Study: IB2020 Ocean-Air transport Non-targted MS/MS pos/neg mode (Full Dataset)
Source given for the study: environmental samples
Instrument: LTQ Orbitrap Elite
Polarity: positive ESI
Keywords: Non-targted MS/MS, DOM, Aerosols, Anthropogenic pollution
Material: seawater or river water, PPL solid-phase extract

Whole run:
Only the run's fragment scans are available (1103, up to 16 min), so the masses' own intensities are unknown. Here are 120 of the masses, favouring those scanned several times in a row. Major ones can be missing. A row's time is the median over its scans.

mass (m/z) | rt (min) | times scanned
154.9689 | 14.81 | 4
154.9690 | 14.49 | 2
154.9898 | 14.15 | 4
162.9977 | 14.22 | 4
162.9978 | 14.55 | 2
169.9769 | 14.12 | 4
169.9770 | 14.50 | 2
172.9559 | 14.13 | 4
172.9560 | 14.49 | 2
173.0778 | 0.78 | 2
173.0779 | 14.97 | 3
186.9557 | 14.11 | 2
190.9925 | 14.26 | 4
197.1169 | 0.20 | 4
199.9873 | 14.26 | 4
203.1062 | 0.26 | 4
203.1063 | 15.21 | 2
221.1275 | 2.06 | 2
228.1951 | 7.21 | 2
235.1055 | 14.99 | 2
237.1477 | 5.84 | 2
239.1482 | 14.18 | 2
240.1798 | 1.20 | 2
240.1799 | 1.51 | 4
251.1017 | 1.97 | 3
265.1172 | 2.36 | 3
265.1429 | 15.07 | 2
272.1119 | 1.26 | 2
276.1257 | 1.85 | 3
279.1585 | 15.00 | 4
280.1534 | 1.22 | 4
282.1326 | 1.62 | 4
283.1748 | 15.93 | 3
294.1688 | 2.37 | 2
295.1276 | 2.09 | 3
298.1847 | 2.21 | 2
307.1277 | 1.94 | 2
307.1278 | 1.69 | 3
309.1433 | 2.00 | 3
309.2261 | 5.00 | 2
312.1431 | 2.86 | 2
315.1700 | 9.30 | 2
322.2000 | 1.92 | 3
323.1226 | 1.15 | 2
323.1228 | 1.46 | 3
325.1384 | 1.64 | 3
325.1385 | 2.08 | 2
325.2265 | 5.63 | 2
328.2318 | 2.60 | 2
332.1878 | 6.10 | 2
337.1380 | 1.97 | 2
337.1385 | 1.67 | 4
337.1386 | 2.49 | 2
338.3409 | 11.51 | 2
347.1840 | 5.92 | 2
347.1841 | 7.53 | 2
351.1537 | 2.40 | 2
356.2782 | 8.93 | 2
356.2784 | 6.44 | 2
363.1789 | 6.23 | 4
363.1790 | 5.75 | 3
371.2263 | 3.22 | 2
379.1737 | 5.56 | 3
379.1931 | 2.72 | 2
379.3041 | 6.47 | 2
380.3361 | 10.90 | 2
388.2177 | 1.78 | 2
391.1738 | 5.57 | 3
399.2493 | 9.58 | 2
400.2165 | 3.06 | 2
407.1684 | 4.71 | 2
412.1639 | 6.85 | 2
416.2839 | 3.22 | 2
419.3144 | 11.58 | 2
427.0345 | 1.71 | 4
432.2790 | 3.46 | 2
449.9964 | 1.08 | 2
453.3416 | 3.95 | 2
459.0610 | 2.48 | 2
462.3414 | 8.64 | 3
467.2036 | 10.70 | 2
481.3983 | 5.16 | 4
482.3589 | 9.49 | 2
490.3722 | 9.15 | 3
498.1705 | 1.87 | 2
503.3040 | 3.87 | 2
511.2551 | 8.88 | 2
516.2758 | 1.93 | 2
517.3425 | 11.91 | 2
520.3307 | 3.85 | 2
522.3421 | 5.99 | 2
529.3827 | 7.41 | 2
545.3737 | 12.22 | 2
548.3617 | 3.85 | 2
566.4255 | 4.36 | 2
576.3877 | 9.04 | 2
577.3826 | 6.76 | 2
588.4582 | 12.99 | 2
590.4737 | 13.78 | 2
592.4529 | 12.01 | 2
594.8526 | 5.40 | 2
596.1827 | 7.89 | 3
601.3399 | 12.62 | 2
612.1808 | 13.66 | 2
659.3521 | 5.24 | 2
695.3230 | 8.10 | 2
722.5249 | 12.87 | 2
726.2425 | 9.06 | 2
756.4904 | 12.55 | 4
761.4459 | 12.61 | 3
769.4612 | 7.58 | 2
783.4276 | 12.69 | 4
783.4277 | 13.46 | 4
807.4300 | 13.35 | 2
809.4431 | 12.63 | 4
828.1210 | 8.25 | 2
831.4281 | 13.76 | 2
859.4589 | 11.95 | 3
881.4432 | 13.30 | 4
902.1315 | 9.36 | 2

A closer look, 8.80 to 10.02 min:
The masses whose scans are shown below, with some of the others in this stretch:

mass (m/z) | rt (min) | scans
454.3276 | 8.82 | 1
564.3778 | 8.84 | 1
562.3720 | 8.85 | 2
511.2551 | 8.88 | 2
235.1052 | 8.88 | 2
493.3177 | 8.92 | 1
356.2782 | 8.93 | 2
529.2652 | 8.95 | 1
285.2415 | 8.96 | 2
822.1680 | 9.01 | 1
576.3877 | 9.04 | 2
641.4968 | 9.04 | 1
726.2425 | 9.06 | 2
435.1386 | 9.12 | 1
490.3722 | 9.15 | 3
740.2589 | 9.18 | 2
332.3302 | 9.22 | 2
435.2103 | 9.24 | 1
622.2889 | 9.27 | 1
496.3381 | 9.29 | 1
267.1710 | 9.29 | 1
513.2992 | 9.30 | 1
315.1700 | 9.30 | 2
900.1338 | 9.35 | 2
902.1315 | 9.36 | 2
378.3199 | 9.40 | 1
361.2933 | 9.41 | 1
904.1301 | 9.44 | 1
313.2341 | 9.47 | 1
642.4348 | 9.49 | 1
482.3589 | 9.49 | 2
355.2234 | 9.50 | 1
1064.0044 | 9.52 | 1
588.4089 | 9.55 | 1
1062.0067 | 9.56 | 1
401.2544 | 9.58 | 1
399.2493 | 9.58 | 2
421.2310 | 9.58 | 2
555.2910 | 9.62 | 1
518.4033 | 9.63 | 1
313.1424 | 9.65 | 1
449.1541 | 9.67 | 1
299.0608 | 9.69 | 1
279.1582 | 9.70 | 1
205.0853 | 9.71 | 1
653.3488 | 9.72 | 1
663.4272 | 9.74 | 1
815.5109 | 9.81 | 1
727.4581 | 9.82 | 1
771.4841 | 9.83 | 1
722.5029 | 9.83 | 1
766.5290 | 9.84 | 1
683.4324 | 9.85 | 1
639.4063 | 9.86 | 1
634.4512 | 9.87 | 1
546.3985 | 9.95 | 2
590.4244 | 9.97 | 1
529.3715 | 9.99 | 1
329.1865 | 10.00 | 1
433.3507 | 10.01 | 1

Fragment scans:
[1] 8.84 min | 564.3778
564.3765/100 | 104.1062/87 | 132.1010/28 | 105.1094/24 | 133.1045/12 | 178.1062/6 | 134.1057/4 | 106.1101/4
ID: Low-mass fragments fit 132.1010 C6H14NO2+, 104.1062 C5H14NO+. Commonly read as 104.1062 (choline), though other structures fit. Tentative formulas, best first: C34H50N3O4+ 0.18.

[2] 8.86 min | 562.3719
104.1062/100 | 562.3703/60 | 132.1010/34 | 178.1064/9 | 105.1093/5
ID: [M+H]+ of C32H51NO7; a weak lead is LDGCC 22:6, CCC=CCC=CCC=CCC=CCC=CCC=CCCC(=O)OCC(O)COC(OCC[N+](C)(C)C)C(=O)[O-] or something close to it. Estimated probability 0.66.
Peak assignments:
- 104.1062 = C5H14NO+
- 132.1010 = C6H14NO2+
- 178.1064 = C7H16NO4+
- 562.3703 = C32H52NO7+ precursor

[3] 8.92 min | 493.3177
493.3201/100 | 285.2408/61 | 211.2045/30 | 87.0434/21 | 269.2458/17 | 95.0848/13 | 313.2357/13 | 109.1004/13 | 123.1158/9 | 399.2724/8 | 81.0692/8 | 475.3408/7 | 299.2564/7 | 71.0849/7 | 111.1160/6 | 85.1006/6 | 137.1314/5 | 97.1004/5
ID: Tentative formulas, best first: C25H49O7S+ 0.77. Top candidate: [M+H]+ of C25H48O7S. Under C25H49O7S+: fragments: 399.2724 C22H39O6+, 313.2357 C18H33O4+, 299.2564 C18H35O3+, 285.2408 C17H33O3+, 269.2458 C17H33O2+, 211.2045 C14H27O+, 137.1314 C10H17+, 123.1158 C9H15+, 111.1160 C8H15+, 109.1004 C8H13+, 97.1004 C7H13+, 95.0848 C7H11+, 87.0434 C4H7O2+, 85.1006 C6H13+, 81.0692 C6H9+, 71.0849 C5H11+.

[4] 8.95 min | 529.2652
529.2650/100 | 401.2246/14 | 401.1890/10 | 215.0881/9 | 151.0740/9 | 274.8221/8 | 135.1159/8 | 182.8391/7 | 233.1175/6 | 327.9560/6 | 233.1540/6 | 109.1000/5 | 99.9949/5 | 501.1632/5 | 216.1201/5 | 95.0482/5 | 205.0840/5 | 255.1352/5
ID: Best ion formula, uncertain: C23H45O11S+. This ion alone may not settle the call.

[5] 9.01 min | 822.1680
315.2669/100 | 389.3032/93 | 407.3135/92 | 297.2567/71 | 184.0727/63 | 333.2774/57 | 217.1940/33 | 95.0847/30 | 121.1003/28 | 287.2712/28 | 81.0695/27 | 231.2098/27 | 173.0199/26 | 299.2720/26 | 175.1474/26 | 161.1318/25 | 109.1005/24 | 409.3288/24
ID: Low-mass fragments fit 161.1318 C12H17+, 121.1003 C9H13+, 109.1005 C8H13+, 95.0847 C7H11+, 81.0695 C6H9+.

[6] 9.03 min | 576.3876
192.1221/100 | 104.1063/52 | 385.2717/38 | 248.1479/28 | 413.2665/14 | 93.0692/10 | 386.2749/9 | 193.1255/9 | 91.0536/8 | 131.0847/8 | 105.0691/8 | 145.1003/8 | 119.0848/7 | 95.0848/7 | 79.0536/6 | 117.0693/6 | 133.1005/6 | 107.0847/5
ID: Best ion formula, uncertain: C33H54NO7+. Estimated probability 0.82.
Peak assignments:
- 79.0536 = C6H7+
- 91.0536 = C7H7+
- 93.0692 = C7H9+
- 95.0848 = C7H11+
- 104.1063 = C5H14NO+
- 105.0691 = C8H9+
- 107.0847 = C8H11+
- 117.0693 = C9H9+
- 119.0848 = C9H11+
- 131.0847 = C10H11+
- 133.1005 = C10H13+
- 145.1003 = C11H13+
- 192.1221 = C8H18NO4+
- 248.1479 = C11H22NO5+
- 385.2717 = C25H37O3+ (C8H17NO4 lost)
- 413.2665 = C26H37O4+ (C7H17NO3 lost)

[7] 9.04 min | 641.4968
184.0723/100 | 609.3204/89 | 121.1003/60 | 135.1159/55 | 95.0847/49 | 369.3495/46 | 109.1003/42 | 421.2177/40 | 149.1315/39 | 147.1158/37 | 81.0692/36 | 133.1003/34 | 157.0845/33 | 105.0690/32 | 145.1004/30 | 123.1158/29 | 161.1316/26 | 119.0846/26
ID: Low-mass fragments fit 161.1316 C12H17+, 157.0845 C8H13O3+, 149.1315 C11H17+, 147.1158 C11H15+, 145.1004 C11H13+, 135.1159 C10H15+, 133.1003 C10H13+, 123.1158 C9H15+, 121.1003 C9H13+, 119.0846 C9H11+, 109.1003 C8H13+, 105.0690 C8H9+, 95.0847 C7H11+, 81.0692 C6H9+.

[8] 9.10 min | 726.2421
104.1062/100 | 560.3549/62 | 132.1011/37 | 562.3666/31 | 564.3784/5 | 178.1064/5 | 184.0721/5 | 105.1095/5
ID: Low-mass fragments fit 132.1011 C6H14NO2+, 104.1062 C5H14NO+. Commonly read as 104.1062 (choline), though other structures fit.

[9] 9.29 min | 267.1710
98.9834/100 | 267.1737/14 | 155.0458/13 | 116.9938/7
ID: [M+H]+ of C12H27O4P, probably Tributyl phosphate, CCCCOP(=O)(OCCCC)OCCCC. Estimated probability 0.81.
Peak assignments:
- 98.9834 = H4O4P+ (C12H24 lost)
- 155.0458 = C4H12O4P+ (C8H16 lost)
Possible structures for C12H27O4P [M+H]+ (probability):
- 81% Tributyl phosphate, CCCCOP(=O)(OCCCC)OCCCC
- 4% Triisobutyl phosphate, CC(C)COP(=O)(OCC(C)C)OCC(C)C
- 15% not listed

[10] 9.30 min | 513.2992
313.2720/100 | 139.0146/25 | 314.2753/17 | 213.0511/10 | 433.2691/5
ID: Tentative formulas, best first: C24H50O7PS+ 0.45; C29H46NaO4S+ 0.09.

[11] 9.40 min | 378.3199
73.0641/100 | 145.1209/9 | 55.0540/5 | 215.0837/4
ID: Tentative formulas, best first: C20H44NO5+ 0.68. Top candidate: [M+NH4]+ of C20H40O5. Under C20H44NO5+: peaks explained: 145.1209 C8H17O2+, 73.0641 C4H9O+, 55.0540 C4H7+.

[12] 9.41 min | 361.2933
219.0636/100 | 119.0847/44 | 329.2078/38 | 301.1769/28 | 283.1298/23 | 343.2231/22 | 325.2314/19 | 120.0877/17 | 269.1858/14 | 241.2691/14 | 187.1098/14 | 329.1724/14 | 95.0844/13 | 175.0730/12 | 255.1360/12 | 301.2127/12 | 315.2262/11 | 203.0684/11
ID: Best ion formula, uncertain: C20H41O5+. This ion alone may not settle the call.

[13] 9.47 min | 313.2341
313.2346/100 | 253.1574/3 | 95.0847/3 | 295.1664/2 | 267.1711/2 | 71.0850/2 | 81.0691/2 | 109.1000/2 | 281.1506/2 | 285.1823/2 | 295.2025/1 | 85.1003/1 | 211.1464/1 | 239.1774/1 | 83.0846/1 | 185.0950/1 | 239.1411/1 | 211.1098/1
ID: Best ion formula, uncertain: C16H34NaO4+. This ion alone may not settle the call.

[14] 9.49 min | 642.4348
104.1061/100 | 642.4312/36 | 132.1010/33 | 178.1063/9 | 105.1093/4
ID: Best ion formula, uncertain: C38H60NO7+. Estimated probability 0.70.
Peak assignments:
- 104.1061 = C5H14NO+
- 132.1010 = C6H14NO2+
- 178.1063 = C7H16NO4+
- 642.4312 = C38H60NO7+ precursor
Possible structures for C38H59NO7 [M+H]+ (probability):
- 14% CCC=CCC=CCC=CCC=CCC=CCC=CCC=CCC=CCCC(=O)OCC(O)COC(OCC[N+](C)(C)C)C(=O)[O-] (in silico)
- 86% not listed

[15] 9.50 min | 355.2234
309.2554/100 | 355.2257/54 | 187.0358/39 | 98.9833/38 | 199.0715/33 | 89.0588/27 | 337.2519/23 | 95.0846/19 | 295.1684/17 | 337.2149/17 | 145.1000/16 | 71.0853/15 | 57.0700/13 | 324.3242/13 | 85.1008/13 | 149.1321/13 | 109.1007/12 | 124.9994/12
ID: Best ion formula, uncertain: C16H36O6P+. Estimated probability 0.71.
Peak assignments:
- 57.0700 = C4H9+
- 71.0853 = C5H11+
- 85.1008 = C6H13+
- 89.0588 = C4H9O2+
- 95.0846 = C7H11+
- 98.9833 = H4O4P+
- 109.1007 = C8H13+
- 124.9994 = C2H6O4P+
- 145.1000 = C11H13+
- 149.1321 = C11H17+
- 187.0358 = C4H12O6P+ (C12H24 lost)
- 199.0715 = C6H16O5P+ (C10H20O lost)
- 355.2257 = C16H36O6P+ precursor
Possible structures for C16H35O6P [M+H]+ (probability):
- 9% 2-(2-dodecoxyethoxy)ethyl dihydrogen phosphate, CCCCCCCCCCCCOCCOCCOP(=O)(O)O
- 7% CCCCCCCCCCCCOP(=O)(O)OCCOCCO (in silico)
- 84% not listed

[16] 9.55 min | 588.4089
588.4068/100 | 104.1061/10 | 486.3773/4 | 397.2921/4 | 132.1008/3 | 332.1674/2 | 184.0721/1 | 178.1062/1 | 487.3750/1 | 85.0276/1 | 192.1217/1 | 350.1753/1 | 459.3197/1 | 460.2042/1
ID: Tentative formulas, best first: C31H58NO9+ 0.79. Under C31H58NO9+: assigned product ions: 486.3773 C27H52NO6+, 397.2921 C23H41O5+, 332.1674 C15H26NO7+, 192.1217 C8H18NO4+, 178.1062 C7H16NO4+, 132.1008 C6H14NO2+, 104.1061 C5H14NO+, 85.0276 C4H5O2+.

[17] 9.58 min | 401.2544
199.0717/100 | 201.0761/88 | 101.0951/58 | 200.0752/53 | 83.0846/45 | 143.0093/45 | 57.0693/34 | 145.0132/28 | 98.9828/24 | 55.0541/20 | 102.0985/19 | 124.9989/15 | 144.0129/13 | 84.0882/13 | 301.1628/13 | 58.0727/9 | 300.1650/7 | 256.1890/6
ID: Low-mass fragments fit 101.0951 C6H13O+, 83.0846 C6H11+, 57.0693 C4H9+, 55.0541 C4H7+.

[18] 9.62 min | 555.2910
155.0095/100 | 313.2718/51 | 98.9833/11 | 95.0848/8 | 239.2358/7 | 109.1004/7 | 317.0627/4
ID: Probably LPI 16:0, C25H49O12P, as [M+H-H2O]+. Estimated probability 0.82.
Peak assignments:
- 95.0848 = C7H11+
- 98.9833 = H4O4P+
- 109.1004 = C8H13+
- 155.0095 = C3H8O5P+
- 239.2358 = C16H31O+
- 313.2718 = C19H37O3+

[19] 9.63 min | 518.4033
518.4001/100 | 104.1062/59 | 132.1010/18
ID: [M+H]+ of C28H55NO7; a weak lead is LDGCC 18:0, CCCCCCCCCCCCCCCCCC(=O)OCC(O)COC(OCC[N+](C)(C)C)C(=O)[O-] or something close to it. Estimated probability 0.60.
Peak assignments:
- 104.1062 = C5H14NO+
- 132.1010 = C6H14NO2+
- 518.4001 = C28H56NO7+ precursor

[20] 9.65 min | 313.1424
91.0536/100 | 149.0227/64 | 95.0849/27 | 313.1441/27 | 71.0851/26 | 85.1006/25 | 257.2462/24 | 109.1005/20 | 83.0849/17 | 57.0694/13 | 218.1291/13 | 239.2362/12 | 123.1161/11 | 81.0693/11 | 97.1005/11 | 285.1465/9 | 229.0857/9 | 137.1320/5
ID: Ion C19H21O4+, likely [M+H]+ of C19H20O4; structure open. Estimated probability 0.74.
Peak assignments:
- 57.0694 = C4H9+
- 71.0851 = C5H11+
- 81.0693 = C6H9+
- 83.0849 = C6H11+
- 85.1006 = C6H13+
- 91.0536 = C7H7+
- 95.0849 = C7H11+
- 97.1005 = C7H13+
- 109.1005 = C8H13+
- 123.1161 = C9H15+ (C10H6O4 lost)
- 149.0227 = C8H5O3+ (C11H16O lost)
- 218.1291 = C14H18O2+•
- 285.1465 = C18H21O3+ (CO lost)
- 313.1441 = C19H21O4+ precursor

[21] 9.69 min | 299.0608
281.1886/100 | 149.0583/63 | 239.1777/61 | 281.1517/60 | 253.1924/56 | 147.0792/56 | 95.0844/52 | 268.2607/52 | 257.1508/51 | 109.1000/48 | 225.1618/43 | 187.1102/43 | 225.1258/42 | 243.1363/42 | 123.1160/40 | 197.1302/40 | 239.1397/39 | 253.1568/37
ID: Low-mass fragments fit 147.0792 C10H11O+.

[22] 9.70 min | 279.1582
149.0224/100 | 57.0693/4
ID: [M+H]+ of C16H22O4; a weak lead is Dibutyl phthalate, CCCCOC(=O)c1ccccc1C(=O)OCCCC or something close to it. Estimated probability 0.50. Class: Benzene and substituted derivatives.
Peak assignments:
- 57.0693 = C4H9+
- 149.0224 = C8H5O3+ (C8H18O lost)

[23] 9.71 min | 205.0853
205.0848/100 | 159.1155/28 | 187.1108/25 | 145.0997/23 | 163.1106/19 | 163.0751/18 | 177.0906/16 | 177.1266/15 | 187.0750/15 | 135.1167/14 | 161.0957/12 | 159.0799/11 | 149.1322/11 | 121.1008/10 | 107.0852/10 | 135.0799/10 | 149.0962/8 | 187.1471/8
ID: Composition C12H13O3+; not identified further. May be an in-source fragment.

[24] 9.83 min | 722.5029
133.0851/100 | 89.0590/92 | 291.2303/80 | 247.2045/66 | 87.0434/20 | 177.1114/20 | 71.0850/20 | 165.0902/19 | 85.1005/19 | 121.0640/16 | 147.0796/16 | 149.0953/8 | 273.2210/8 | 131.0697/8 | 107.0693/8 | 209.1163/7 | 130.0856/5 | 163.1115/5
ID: [M+NH4]+ of C37H68O12; a weak lead is CCCCCCCCCc1ccc(OCCOCCOCCOCCOCCOCCOCCOCCOCCOCCOCCO)cc1 or something close to it. Estimated probability 0.52.
Peak assignments:
- 71.0850 = C5H11+
- 85.1005 = C6H13+
- 87.0434 = C4H7O2+
- 89.0590 = C4H9O2+
- 107.0693 = C4H11O3+
- 121.0640 = C8H9O+
- 131.0697 = C6H11O3+
- 133.0851 = C6H13O3+
- 147.0796 = C10H11O+
- 149.0953 = C10H13O+
- 163.1115 = C11H15O+
- 165.0902 = C10H13O2+
- 177.1114 = C8H17O4+
- 209.1163 = C12H17O3+
- 247.2045 = C17H27O+
- 291.2303 = C19H31O2+
Possible structures for C37H68O12 [M+NH4]+ (probability):
- 37% CCCCCCCCCc1ccc(OCCOCCOCCOCCOCCOCCOCCOCCOCCOCCOCCO)cc1
- 11% CCCCCCC(C)(C)c1ccc(OCCOCCOCCOCCOCCOCCOCCOCCOCCOCCOCCO)cc1
- 6% CCC(C)CCC(CC)c1ccc(OCCOCCOCCOCCOCCOCCOCCOCCOCCOCCOCCO)cc1
- 46% not listed

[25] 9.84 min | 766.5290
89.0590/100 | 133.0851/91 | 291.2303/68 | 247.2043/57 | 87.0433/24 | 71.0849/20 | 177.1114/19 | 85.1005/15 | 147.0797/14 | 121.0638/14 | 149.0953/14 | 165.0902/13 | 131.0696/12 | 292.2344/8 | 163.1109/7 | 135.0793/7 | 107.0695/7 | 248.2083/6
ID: [M+NH4]+ of C39H72O13; a weak lead is CCCCCCCCCc1ccc(OCCOCCOCCOCCOCCOCCOCCOCCOCCOCCOCCOCCO)cc1 or something close to it. Estimated probability 0.52.
Peak assignments:
- 71.0849 = C5H11+
- 85.1005 = C6H13+
- 87.0433 = C4H7O2+
- 89.0590 = C4H9O2+
- 107.0695 = C4H11O3+
- 121.0638 = C8H9O+
- 131.0696 = C6H11O3+
- 133.0851 = C6H13O3+
- 135.0793 = C9H11O+
- 147.0797 = C10H11O+
- 149.0953 = C10H13O+
- 163.1109 = C11H15O+
- 165.0902 = C10H13O2+
- 177.1114 = C8H17O4+
- 247.2043 = C17H27O+
- 291.2303 = C19H31O2+
Possible structures for C39H72O13 [M+NH4]+ (probability):
- 33% CCCCCCCCCc1ccc(OCCOCCOCCOCCOCCOCCOCCOCCOCCOCCOCCOCCO)cc1
- 4% CCCCCCC(C)(C)c1ccc(OCCOCCOCCOCCOCCOCCOCCOCCOCCOCCOCCOCCO)cc1
- 63% not listed

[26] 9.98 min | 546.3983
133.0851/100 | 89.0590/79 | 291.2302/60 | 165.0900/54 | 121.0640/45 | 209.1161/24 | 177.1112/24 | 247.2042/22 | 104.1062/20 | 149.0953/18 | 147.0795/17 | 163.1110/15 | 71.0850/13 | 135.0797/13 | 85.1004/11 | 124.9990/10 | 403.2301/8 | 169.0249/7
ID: [M+NH4]+ of C29H52O8; a weak lead is CCCCCCCCCc1ccc(OCCOCCOCCOCCOCCOCCOCCO)cc1 or something close to it. Estimated probability 0.52.
Peak assignments:
- 71.0850 = C5H11+
- 85.1004 = C6H13+
- 121.0640 = C8H9O+
- 135.0797 = C9H11O+
- 147.0795 = C10H11O+
- 149.0953 = C10H13O+
- 163.1110 = C11H15O+
- 165.0900 = C10H13O2+
- 209.1161 = C12H17O3+
- 247.2042 = C17H27O+
- 291.2302 = C19H31O2+
- 403.2301 = C20H35O8+ (C9H21N lost)
Possible structures for C29H52O8 [M+NH4]+ (probability):
- 22% CCCCCCCCCc1ccc(OCCOCCOCCOCCOCCOCCOCCO)cc1
- 18% CCCCCCC(C)(C)c1ccc(OCCOCCOCCOCCOCCOCCOCCO)cc1
- 60% not listed

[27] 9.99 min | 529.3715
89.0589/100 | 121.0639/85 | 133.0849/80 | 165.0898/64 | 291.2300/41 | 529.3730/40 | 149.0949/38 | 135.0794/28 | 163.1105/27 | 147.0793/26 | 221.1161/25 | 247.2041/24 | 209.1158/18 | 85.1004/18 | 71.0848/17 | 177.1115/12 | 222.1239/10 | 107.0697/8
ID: Comes out with scan 26, and together they fit one molecule, C29H52O8, as [M+NH4]+ there and [M+H]+ here. [M+H]+ of C29H52O8; a weak lead is CCCCCCCCCc1ccc(OCCOCCOCCOCCOCCOCCOCCO)cc1 or something close to it. Estimated probability 0.52.
Peak assignments:
- 71.0848 = C5H11+
- 85.1004 = C6H13+
- 107.0697 = C4H11O3+
- 121.0639 = C8H9O+
- 135.0794 = C9H11O+
- 147.0793 = C10H11O+
- 149.0949 = C10H13O+
- 163.1105 = C11H15O+
- 165.0898 = C10H13O2+
- 209.1158 = C12H17O3+
- 221.1161 = C13H17O3+
- 247.2041 = C17H27O+
- 291.2300 = C19H31O2+
- 529.3730 = C29H53O8+ precursor
Possible structures for C29H52O8 [M+H]+ (probability):
- 43% CCCCCCCCCc1ccc(OCCOCCOCCOCCOCCOCCOCCO)cc1
- 5% CCCCCCC(C)(C)c1ccc(OCCOCCOCCOCCOCCOCCOCCO)cc1
- 3% CCCCCCCCCc1ccccc1OCCOCCOCCOCCOCCOCCOCCO
- 49% not listed

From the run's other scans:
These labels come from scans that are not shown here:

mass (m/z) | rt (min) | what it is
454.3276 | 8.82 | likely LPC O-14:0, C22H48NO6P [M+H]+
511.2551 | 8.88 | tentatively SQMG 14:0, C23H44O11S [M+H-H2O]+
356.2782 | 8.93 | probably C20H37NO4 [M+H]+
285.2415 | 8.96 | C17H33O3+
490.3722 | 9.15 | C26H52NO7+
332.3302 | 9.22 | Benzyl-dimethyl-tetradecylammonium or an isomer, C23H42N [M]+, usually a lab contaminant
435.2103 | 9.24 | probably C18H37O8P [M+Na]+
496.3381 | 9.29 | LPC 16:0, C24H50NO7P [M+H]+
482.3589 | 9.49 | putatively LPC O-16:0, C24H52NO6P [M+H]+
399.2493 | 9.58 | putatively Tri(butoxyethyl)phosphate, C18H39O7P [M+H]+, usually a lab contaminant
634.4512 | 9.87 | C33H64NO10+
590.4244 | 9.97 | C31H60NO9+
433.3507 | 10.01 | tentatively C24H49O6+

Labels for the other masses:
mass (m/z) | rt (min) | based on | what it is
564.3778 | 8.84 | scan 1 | no label
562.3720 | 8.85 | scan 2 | tentatively LDGCC 22:6 or an isomer, C32H51NO7 [M+H]+
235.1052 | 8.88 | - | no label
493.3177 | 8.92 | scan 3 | no label
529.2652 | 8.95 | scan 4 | tentatively C23H45O11S+
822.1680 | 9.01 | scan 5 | no label
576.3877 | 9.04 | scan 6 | tentatively C33H54NO7+
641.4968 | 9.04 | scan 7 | no label
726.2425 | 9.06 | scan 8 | no label
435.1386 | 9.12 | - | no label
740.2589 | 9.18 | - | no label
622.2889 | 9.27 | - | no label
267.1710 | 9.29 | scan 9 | likely Tributyl phosphate, C12H27O4P [M+H]+, usually a lab contaminant
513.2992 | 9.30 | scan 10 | no label
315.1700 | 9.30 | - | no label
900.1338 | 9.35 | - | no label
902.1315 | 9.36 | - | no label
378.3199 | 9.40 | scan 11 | no label
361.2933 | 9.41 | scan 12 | tentatively C20H41O5+
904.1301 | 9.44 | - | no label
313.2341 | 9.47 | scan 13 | tentatively C16H34NaO4+
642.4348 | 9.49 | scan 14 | tentatively C38H60NO7+
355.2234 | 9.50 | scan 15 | tentatively C16H36O6P+
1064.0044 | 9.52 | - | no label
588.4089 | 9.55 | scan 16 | no label
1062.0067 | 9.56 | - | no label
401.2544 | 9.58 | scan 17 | no label
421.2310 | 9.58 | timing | probably [M+Na]+ of the molecule that gives 399.2493 (putatively Tri(butoxyethyl)phosphate), usually a lab contaminant
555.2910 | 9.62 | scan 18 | likely LPI 16:0, C25H49O12P [M+H-H2O]+
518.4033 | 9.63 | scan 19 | tentatively LDGCC 18:0 or an isomer, C28H55NO7 [M+H]+
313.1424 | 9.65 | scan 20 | probably C19H20O4 [M+H]+
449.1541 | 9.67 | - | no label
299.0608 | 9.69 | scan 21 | no label
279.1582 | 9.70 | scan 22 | tentatively Dibutyl phthalate or an isomer, C16H22O4 [M+H]+, usually a lab contaminant
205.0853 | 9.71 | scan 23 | probably C12H13O3+
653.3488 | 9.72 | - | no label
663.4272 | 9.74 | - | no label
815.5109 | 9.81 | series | probably an ethoxylated polymer, in a series 44.026 Da apart in neutral mass
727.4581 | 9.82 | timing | probably [M+Na]+ of the molecule that gives 722.5029 (C37H68O12), usually a lab contaminant
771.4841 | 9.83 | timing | probably [M+Na]+ of the molecule that gives 766.5290 (C39H72O13), usually a lab contaminant
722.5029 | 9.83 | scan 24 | tentatively CCCCCCCCCc1ccc(OCCOCCOCCOCCOCCOCCOCCOCCOCCOCCOCCO)cc1 or an isomer, C37H68O12 [M+NH4]+, usually a lab contaminant
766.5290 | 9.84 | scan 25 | tentatively CCCCCCCCCc1ccc(OCCOCCOCCOCCOCCOCCOCCOCCOCCOCCOCCOCCO)cc1 or an isomer, C39H72O13 [M+NH4]+, usually a lab contaminant
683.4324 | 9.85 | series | probably an ethoxylated polymer, in a series 44.026 Da apart in neutral mass
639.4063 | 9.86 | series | probably an ethoxylated polymer, in a series 44.026 Da apart in neutral mass
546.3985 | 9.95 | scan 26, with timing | probably [M+NH4]+ of the molecule that gives 529.3715 (tentatively CCCCCCCCCc1ccc(OCCOCCOCCOCCOCCOCCOCCO)cc1 or an isomer), usually a lab contaminant
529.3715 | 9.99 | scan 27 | tentatively CCCCCCCCCc1ccc(OCCOCCOCCOCCOCCOCCOCCO)cc1 or an isomer, C29H52O8 [M+H]+, usually a lab contaminant
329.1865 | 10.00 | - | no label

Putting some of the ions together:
- At 9.58 min, 2 masses probably come from one molecule, putatively Tri(butoxyethyl)phosphate (C18H39O7P), usually a lab contaminant: 399.2493 [M+H]+ and 421.2310 [M+Na]+.
- At 9.83 min, 2 masses probably come from one molecule, tentatively CCCCCCCCCc1ccc(OCCOCCOCCOCCOCCOCCOCCOCCOCCOCCOCCO)cc1 or an isomer (C37H68O12), usually a lab contaminant: 722.5029 [M+NH4]+ and 727.4581 [M+Na]+.
- At 9.84 min, 2 masses probably come from one molecule, tentatively CCCCCCCCCc1ccc(OCCOCCOCCOCCOCCOCCOCCOCCOCCOCCOCCOCCO)cc1 or an isomer (C39H72O13), usually a lab contaminant: 766.5290 [M+NH4]+ and 771.4841 [M+Na]+.
- At 9.99 min, 2 masses probably come from one molecule, tentatively CCCCCCCCCc1ccc(OCCOCCOCCOCCOCCOCCOCCO)cc1 or an isomer (C29H52O8), usually a lab contaminant: 529.3715 [M+H]+ and 546.3985 [M+NH4]+.